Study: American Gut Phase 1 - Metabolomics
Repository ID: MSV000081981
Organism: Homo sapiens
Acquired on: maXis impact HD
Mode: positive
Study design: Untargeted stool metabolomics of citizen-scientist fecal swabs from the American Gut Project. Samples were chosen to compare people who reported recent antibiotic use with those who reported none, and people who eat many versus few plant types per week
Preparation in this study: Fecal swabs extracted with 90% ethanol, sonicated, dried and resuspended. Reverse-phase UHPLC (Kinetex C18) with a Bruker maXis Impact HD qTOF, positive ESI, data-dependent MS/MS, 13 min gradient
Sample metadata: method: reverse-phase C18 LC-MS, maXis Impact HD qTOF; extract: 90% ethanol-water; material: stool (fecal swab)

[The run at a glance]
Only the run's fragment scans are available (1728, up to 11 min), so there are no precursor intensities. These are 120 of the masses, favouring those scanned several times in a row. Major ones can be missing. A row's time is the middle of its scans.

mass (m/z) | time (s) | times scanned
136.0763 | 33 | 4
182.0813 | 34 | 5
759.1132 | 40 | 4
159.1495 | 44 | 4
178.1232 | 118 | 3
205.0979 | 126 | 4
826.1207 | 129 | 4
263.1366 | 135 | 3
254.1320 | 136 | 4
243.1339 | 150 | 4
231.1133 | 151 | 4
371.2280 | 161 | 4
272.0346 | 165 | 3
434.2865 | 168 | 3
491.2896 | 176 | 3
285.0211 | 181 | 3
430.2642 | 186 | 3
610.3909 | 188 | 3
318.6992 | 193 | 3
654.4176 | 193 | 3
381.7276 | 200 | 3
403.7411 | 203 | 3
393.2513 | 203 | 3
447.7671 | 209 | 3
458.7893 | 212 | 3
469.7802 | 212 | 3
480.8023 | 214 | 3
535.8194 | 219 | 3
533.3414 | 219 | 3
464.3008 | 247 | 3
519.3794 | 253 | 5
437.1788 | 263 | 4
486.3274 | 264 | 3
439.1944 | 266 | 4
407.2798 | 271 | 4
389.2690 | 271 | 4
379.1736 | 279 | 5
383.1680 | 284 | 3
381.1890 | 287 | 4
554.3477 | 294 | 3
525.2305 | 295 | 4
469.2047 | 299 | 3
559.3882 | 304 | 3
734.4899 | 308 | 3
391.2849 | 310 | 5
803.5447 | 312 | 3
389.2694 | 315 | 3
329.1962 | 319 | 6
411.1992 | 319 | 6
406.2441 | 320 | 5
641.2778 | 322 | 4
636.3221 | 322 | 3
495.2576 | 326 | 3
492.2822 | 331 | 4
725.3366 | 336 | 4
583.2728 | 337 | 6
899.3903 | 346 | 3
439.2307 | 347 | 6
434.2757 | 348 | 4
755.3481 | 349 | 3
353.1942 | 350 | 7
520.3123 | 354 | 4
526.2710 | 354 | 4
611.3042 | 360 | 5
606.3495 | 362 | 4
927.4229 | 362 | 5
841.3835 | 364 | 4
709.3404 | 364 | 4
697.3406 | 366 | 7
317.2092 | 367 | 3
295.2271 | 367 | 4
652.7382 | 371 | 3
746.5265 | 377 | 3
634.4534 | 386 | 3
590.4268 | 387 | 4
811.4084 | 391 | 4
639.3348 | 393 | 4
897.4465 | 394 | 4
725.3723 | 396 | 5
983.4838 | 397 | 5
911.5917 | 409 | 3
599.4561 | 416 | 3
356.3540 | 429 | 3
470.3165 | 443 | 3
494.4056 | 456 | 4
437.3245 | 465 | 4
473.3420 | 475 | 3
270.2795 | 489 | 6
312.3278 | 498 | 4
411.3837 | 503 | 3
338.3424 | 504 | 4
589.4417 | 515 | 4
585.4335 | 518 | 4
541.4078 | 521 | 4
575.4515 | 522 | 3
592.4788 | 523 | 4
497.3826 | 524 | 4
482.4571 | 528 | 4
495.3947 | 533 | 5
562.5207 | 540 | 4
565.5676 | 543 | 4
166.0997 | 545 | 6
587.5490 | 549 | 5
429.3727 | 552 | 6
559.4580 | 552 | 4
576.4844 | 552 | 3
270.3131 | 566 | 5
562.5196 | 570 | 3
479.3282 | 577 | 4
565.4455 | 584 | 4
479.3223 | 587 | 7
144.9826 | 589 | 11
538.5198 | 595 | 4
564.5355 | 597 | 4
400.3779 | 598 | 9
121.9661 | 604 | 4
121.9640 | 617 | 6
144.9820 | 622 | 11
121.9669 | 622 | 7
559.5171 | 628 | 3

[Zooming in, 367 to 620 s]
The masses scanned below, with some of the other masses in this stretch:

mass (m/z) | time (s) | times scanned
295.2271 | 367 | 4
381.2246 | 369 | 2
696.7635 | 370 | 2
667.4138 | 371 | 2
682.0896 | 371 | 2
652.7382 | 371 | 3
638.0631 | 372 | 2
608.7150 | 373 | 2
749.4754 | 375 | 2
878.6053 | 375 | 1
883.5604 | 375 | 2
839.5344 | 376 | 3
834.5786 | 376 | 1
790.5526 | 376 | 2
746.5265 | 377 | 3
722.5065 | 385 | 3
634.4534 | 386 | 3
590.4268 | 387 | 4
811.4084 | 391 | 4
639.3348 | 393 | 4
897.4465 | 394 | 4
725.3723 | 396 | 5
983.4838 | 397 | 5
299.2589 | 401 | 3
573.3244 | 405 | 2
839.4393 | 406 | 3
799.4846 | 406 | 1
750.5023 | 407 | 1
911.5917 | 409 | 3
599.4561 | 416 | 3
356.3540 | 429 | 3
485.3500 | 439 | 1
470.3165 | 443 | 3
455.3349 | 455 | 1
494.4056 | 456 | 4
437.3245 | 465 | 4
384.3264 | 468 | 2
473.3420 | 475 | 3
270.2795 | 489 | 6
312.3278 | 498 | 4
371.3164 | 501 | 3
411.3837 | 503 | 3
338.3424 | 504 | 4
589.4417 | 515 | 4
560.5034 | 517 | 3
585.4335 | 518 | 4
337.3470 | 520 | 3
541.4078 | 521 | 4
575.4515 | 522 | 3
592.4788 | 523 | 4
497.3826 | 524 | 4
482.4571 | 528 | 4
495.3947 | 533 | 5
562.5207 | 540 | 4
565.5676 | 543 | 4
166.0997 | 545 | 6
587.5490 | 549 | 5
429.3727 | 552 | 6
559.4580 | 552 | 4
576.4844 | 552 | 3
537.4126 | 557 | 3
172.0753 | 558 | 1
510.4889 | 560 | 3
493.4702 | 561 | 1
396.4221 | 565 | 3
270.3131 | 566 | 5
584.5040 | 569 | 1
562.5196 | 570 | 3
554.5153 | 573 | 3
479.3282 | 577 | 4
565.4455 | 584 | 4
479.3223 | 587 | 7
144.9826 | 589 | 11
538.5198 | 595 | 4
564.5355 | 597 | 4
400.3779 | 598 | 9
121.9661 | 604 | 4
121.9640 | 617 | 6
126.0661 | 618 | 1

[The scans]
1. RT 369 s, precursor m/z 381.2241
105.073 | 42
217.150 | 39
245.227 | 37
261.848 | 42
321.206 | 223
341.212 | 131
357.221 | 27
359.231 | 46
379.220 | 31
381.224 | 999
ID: Best ion formula, uncertain: C19H34NaO6+. This scan alone may not settle the call.

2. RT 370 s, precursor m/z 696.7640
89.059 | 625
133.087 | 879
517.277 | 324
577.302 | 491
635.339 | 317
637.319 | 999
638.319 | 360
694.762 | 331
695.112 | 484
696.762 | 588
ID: By mass alone: 89.059 C4H9O2+. No formula scored well. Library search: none.

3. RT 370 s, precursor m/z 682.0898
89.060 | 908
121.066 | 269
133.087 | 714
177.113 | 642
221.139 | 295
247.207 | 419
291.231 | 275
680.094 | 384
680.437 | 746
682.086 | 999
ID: By mass alone: 89.060 C4H9O2+. No formula scored well. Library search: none.

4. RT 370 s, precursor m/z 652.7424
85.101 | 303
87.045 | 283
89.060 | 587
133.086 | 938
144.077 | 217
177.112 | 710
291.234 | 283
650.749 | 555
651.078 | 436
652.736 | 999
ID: By mass alone: 89.060 C4H9O2+, 87.045 C4H7O2+, 85.101 C6H13+. No formula scored well. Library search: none.

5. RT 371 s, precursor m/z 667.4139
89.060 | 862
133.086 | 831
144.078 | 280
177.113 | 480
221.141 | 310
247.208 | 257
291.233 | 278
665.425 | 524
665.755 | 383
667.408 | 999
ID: By mass alone: 89.060 C4H9O2+. No formula scored well. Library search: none.

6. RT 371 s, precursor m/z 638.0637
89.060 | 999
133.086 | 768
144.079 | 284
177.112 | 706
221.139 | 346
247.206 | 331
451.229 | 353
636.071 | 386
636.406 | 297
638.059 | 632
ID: By mass alone: 89.060 C4H9O2+. No formula scored well. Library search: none.

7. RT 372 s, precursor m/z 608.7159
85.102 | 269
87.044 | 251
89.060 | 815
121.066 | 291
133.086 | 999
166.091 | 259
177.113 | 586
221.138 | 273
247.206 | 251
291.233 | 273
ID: By mass alone: 89.060 C4H9O2+, 87.044 C4H7O2+. No formula scored well. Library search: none.

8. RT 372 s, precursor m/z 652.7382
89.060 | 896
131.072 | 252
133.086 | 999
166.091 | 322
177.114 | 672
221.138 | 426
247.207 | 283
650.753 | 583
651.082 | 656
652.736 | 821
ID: By mass alone: 89.060 C4H9O2+. No formula scored well. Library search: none.

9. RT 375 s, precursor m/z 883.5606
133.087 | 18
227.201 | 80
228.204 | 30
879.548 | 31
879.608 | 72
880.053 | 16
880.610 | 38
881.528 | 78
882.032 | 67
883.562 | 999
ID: [M+Na]+ of C42H84O17; a weak lead is CCCCCCCCCCCC(=O)OCCOCCOCCOCCOCCOCCOCCOCCOCCOCCOCCOCCOCCOCCOCCO or something close to it.

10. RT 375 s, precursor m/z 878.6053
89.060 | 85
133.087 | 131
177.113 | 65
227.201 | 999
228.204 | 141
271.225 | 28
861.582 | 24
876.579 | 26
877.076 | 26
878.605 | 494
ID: Elutes with scan 9, and the two masses fit one molecule, C42H84O17, as [M+Na]+ there and [M+NH4]+ here. Likely CCCCCCCCCCCC(=O)OCCOCCOCCOCCOCCOCCOCCOCCOCCOCCOCCOCCOCCOCCOCCO or a close isomer (C42H84O17, [M+NH4]+). Class: Fatty Acyls.
Fragment ions: 878.605 C42H88NO17+ (precursor) | 227.201 C14H27O2+ | 89.060 C4H9O2+

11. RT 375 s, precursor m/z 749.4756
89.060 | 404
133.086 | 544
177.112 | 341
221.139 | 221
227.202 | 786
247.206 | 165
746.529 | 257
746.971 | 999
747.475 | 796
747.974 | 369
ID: By mass alone: 89.060 C4H9O2+. No formula scored well. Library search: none.

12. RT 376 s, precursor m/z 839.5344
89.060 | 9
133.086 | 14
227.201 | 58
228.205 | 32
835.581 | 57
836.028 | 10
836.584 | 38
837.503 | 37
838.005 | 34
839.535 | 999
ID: [M+Na]+ of C40H80O16; a weak lead is CCCCCCCCCCCC(=O)OCCOCCOCCOCCOCCOCCOCCOCCOCCOCCOCCOCCOCCOCCO or something close to it.

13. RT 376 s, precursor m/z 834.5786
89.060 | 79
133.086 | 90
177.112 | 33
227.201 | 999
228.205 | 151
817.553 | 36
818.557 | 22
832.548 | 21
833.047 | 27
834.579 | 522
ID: Appears at about the same time as scan 12, and together they fit one molecule, C40H80O16, as [M+Na]+ there and [M+NH4]+ here. Likely CCCCCCCCCCCC(=O)OCCOCCOCCOCCOCCOCCOCCOCCOCCOCCOCCOCCOCCOCCO or a close isomer (C40H80O16, [M+NH4]+). Class: Fatty Acyls.
Fragment ions: 834.579 C40H84NO16+ (precursor) | 227.201 C14H27O2+ | 89.060 C4H9O2+

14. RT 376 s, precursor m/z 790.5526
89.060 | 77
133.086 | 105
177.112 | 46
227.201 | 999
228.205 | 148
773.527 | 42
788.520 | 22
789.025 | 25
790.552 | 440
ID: Likely CCCCCCCCCCCC(=O)OCCOCCOCCOCCOCCOCCOCCOCCOCCOCCOCCOCCOCCO or a close isomer (C38H76O15, [M+NH4]+). Class: Fatty Acyls.
Fragment ions: 790.552 C38H80NO15+ (precursor) | 773.527 C38H77O15+ | 227.201 C14H27O2+ | 89.060 C4H9O2+

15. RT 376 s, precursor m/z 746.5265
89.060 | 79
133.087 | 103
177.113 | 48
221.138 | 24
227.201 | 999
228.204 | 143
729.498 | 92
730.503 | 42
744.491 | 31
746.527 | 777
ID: Likely CCCCCCCCCCCC(=O)OCCOCCOCCOCCOCCOCCOCCOCCOCCOCCOCCOCCO or a close isomer (C36H72O14, [M+NH4]+). Class: Fatty Acyls.
Fragment ions: 746.527 C36H76NO14+ (precursor) | 729.498 C36H73O14+ | 227.201 C14H27O2+ | 89.060 C4H9O2+

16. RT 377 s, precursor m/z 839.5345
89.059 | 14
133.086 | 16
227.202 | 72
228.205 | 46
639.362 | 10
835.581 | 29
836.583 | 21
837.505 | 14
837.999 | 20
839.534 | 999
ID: Appears at about the same time as scan 13, and the two masses fit one molecule, C40H80O16, as [M+NH4]+ there and [M+Na]+ here. That would make the ion C40H80NaO16+.

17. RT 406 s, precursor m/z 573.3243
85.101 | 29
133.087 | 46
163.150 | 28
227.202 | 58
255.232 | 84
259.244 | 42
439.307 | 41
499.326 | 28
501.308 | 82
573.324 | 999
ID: By mass alone: 85.101 C6H13+. No formula scored well. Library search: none.

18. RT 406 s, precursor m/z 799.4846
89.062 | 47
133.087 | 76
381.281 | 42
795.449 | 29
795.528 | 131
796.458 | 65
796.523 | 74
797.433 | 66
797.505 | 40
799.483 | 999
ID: No formula scored well. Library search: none.

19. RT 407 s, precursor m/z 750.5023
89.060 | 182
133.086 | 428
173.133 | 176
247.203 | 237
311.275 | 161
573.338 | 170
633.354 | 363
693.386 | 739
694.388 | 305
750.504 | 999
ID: By mass alone: 173.133 C13H17+, 89.060 C4H9O2+. No formula scored well. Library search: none.

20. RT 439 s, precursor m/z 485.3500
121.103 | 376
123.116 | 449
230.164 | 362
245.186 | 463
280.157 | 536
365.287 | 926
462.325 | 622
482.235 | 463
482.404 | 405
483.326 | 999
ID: By mass alone: 123.116 C9H15+. No formula scored well. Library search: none.

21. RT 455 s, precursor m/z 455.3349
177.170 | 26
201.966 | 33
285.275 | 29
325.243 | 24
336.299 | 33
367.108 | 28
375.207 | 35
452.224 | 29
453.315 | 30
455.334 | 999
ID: Best ion formula, uncertain: C24H48NaO6+. Another ion of the same compound would help confirm this.

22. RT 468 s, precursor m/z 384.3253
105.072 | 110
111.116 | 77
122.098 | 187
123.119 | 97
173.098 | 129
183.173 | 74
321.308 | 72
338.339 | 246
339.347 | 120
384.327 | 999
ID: Best ion formula, uncertain: C26H42NO+.

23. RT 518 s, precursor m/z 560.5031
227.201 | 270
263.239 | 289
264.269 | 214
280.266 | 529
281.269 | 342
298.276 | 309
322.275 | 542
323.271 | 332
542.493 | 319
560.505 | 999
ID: Best ion formula, uncertain: C36H66NO3+.

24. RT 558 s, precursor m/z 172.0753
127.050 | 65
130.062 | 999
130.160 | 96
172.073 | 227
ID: Best ion formula, uncertain: C11H10NO+. This scan alone may not settle the call. Some main peaks are unassigned, so the spectrum may be mixed.

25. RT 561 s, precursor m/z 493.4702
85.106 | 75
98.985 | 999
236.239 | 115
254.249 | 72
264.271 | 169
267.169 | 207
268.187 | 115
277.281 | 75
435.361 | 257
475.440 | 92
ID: No formula scored well. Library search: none.

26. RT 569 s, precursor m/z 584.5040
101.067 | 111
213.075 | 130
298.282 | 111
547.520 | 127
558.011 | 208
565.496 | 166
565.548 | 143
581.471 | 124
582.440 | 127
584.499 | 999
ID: Best ion formula, uncertain: C36H67NNaO3+. Another ion of the same compound would help confirm this.

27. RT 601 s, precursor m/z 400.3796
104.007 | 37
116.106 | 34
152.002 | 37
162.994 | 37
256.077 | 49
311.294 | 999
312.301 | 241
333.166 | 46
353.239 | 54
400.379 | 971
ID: Best ion formula, uncertain: C24H50NO3+. This scan alone may not settle the call.
Fragment ions: 400.379 C24H50NO3+ (precursor) | 311.294 C20H39O2+

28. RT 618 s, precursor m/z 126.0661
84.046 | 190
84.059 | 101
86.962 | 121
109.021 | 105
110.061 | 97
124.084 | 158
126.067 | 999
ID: Best ion formula, uncertain: C5H8N3O+.

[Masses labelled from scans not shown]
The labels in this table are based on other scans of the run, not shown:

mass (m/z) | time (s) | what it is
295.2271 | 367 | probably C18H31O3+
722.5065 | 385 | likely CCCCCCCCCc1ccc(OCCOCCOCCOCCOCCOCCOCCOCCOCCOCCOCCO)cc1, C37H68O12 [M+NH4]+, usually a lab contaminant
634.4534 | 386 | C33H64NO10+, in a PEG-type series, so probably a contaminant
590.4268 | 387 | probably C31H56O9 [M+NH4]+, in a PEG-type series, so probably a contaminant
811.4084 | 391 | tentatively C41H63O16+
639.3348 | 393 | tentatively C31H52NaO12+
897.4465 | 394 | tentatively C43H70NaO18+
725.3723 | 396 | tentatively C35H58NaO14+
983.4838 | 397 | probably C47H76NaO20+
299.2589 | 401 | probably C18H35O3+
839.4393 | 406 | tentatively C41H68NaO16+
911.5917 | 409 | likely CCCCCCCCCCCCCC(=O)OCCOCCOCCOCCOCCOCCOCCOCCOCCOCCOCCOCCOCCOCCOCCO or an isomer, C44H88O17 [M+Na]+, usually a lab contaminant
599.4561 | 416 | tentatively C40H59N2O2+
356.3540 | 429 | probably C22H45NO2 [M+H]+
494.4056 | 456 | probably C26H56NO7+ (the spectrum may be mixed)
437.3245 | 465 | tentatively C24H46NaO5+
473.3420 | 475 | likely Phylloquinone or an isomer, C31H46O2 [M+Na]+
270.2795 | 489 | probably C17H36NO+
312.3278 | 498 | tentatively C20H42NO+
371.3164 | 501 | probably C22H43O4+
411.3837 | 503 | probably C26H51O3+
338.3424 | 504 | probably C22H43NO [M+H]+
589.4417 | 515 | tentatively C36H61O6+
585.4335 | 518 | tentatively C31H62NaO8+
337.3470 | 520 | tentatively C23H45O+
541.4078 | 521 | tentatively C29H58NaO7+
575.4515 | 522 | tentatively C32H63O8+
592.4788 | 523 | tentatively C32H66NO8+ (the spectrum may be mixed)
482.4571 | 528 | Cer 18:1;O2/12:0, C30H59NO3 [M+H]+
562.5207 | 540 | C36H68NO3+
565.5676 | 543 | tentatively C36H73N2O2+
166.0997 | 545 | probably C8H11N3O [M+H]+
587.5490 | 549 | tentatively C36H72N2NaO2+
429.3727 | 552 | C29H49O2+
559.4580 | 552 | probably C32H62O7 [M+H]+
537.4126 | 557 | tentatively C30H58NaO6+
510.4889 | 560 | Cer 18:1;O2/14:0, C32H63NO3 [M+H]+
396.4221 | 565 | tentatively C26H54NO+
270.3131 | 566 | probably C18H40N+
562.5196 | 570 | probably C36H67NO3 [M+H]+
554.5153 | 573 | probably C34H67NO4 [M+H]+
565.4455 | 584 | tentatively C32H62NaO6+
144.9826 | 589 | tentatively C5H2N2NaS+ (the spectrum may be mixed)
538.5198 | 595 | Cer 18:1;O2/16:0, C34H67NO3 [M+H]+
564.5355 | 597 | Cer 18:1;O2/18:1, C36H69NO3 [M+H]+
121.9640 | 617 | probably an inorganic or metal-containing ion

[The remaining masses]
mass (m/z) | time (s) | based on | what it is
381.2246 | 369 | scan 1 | tentatively C19H34NaO6+
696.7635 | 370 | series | likely a PEG-type polymer or detergent, one of a series 44.026 Da apart in neutral mass
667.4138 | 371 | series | likely a PEG-type polymer or detergent, one of a series 44.026 Da apart in neutral mass
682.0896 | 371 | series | likely a PEG-type polymer or detergent, one of a series 44.026 Da apart in neutral mass
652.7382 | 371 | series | likely a PEG-type polymer or detergent, one of a series 44.026 Da apart in neutral mass
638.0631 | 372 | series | likely a PEG-type polymer or detergent, one of a series 44.026 Da apart in neutral mass
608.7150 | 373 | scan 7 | no label
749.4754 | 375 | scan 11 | no label
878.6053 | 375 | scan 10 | likely CCCCCCCCCCCC(=O)OCCOCCOCCOCCOCCOCCOCCOCCOCCOCCOCCOCCOCCOCCOCCO or an isomer, C42H84O17 [M+NH4]+, usually a lab contaminant
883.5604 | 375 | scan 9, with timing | probably [M+Na]+ of the molecule that gives 878.6053 (C42H84O17), usually a lab contaminant
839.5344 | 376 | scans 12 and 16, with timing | probably [M+Na]+ of the molecule that gives 834.5786 (C40H80O16), usually a lab contaminant
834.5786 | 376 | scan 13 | likely CCCCCCCCCCCC(=O)OCCOCCOCCOCCOCCOCCOCCOCCOCCOCCOCCOCCOCCOCCO or an isomer, C40H80O16 [M+NH4]+, usually a lab contaminant
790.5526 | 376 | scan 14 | likely CCCCCCCCCCCC(=O)OCCOCCOCCOCCOCCOCCOCCOCCOCCOCCOCCOCCOCCO or an isomer, C38H76O15 [M+NH4]+, usually a lab contaminant
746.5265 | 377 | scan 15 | likely CCCCCCCCCCCC(=O)OCCOCCOCCOCCOCCOCCOCCOCCOCCOCCOCCOCCO or an isomer, C36H72O14 [M+NH4]+, usually a lab contaminant
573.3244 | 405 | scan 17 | no label
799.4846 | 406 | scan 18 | no label
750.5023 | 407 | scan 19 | no label
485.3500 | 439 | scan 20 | no label
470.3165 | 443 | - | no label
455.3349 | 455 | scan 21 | tentatively C24H48NaO6+
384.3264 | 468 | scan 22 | tentatively C26H42NO+
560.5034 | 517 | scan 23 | tentatively C36H66NO3+
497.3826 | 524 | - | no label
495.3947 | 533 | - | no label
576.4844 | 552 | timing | probably [M+NH4]+ of the molecule that gives 559.4580 (C32H62O7)
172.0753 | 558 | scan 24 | tentatively C11H10NO+ (the spectrum may be mixed)
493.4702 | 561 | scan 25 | no label
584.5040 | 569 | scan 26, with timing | probably [M+Na]+ of the molecule that gives 562.5196 (C36H67NO3)
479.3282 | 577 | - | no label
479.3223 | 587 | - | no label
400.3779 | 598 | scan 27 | tentatively C24H50NO3+
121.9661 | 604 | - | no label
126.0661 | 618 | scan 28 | tentatively C5H8N3O+

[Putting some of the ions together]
- At 375 s, 2 masses probably come from one molecule, likely CCCCCCCCCCCC(=O)OCCOCCOCCOCCOCCOCCOCCOCCOCCOCCOCCOCCOCCOCCOCCO or an isomer (C42H84O17), usually a lab contaminant: 878.6053 [M+NH4]+ and 883.5604 [M+Na]+.
- At 376 s, 2 masses probably come from one molecule, likely CCCCCCCCCCCC(=O)OCCOCCOCCOCCOCCOCCOCCOCCOCCOCCOCCOCCOCCOCCO or an isomer (C40H80O16), usually a lab contaminant: 834.5786 [M+NH4]+ and 839.5344 [M+Na]+.
- At 552 s, 2 masses probably come from one molecule, C32H62O7: 559.4580 [M+H]+ and 576.4844 [M+NH4]+.
- At 570 s, 2 masses probably come from one molecule, C36H67NO3: 562.5196 [M+H]+ and 584.5040 [M+Na]+.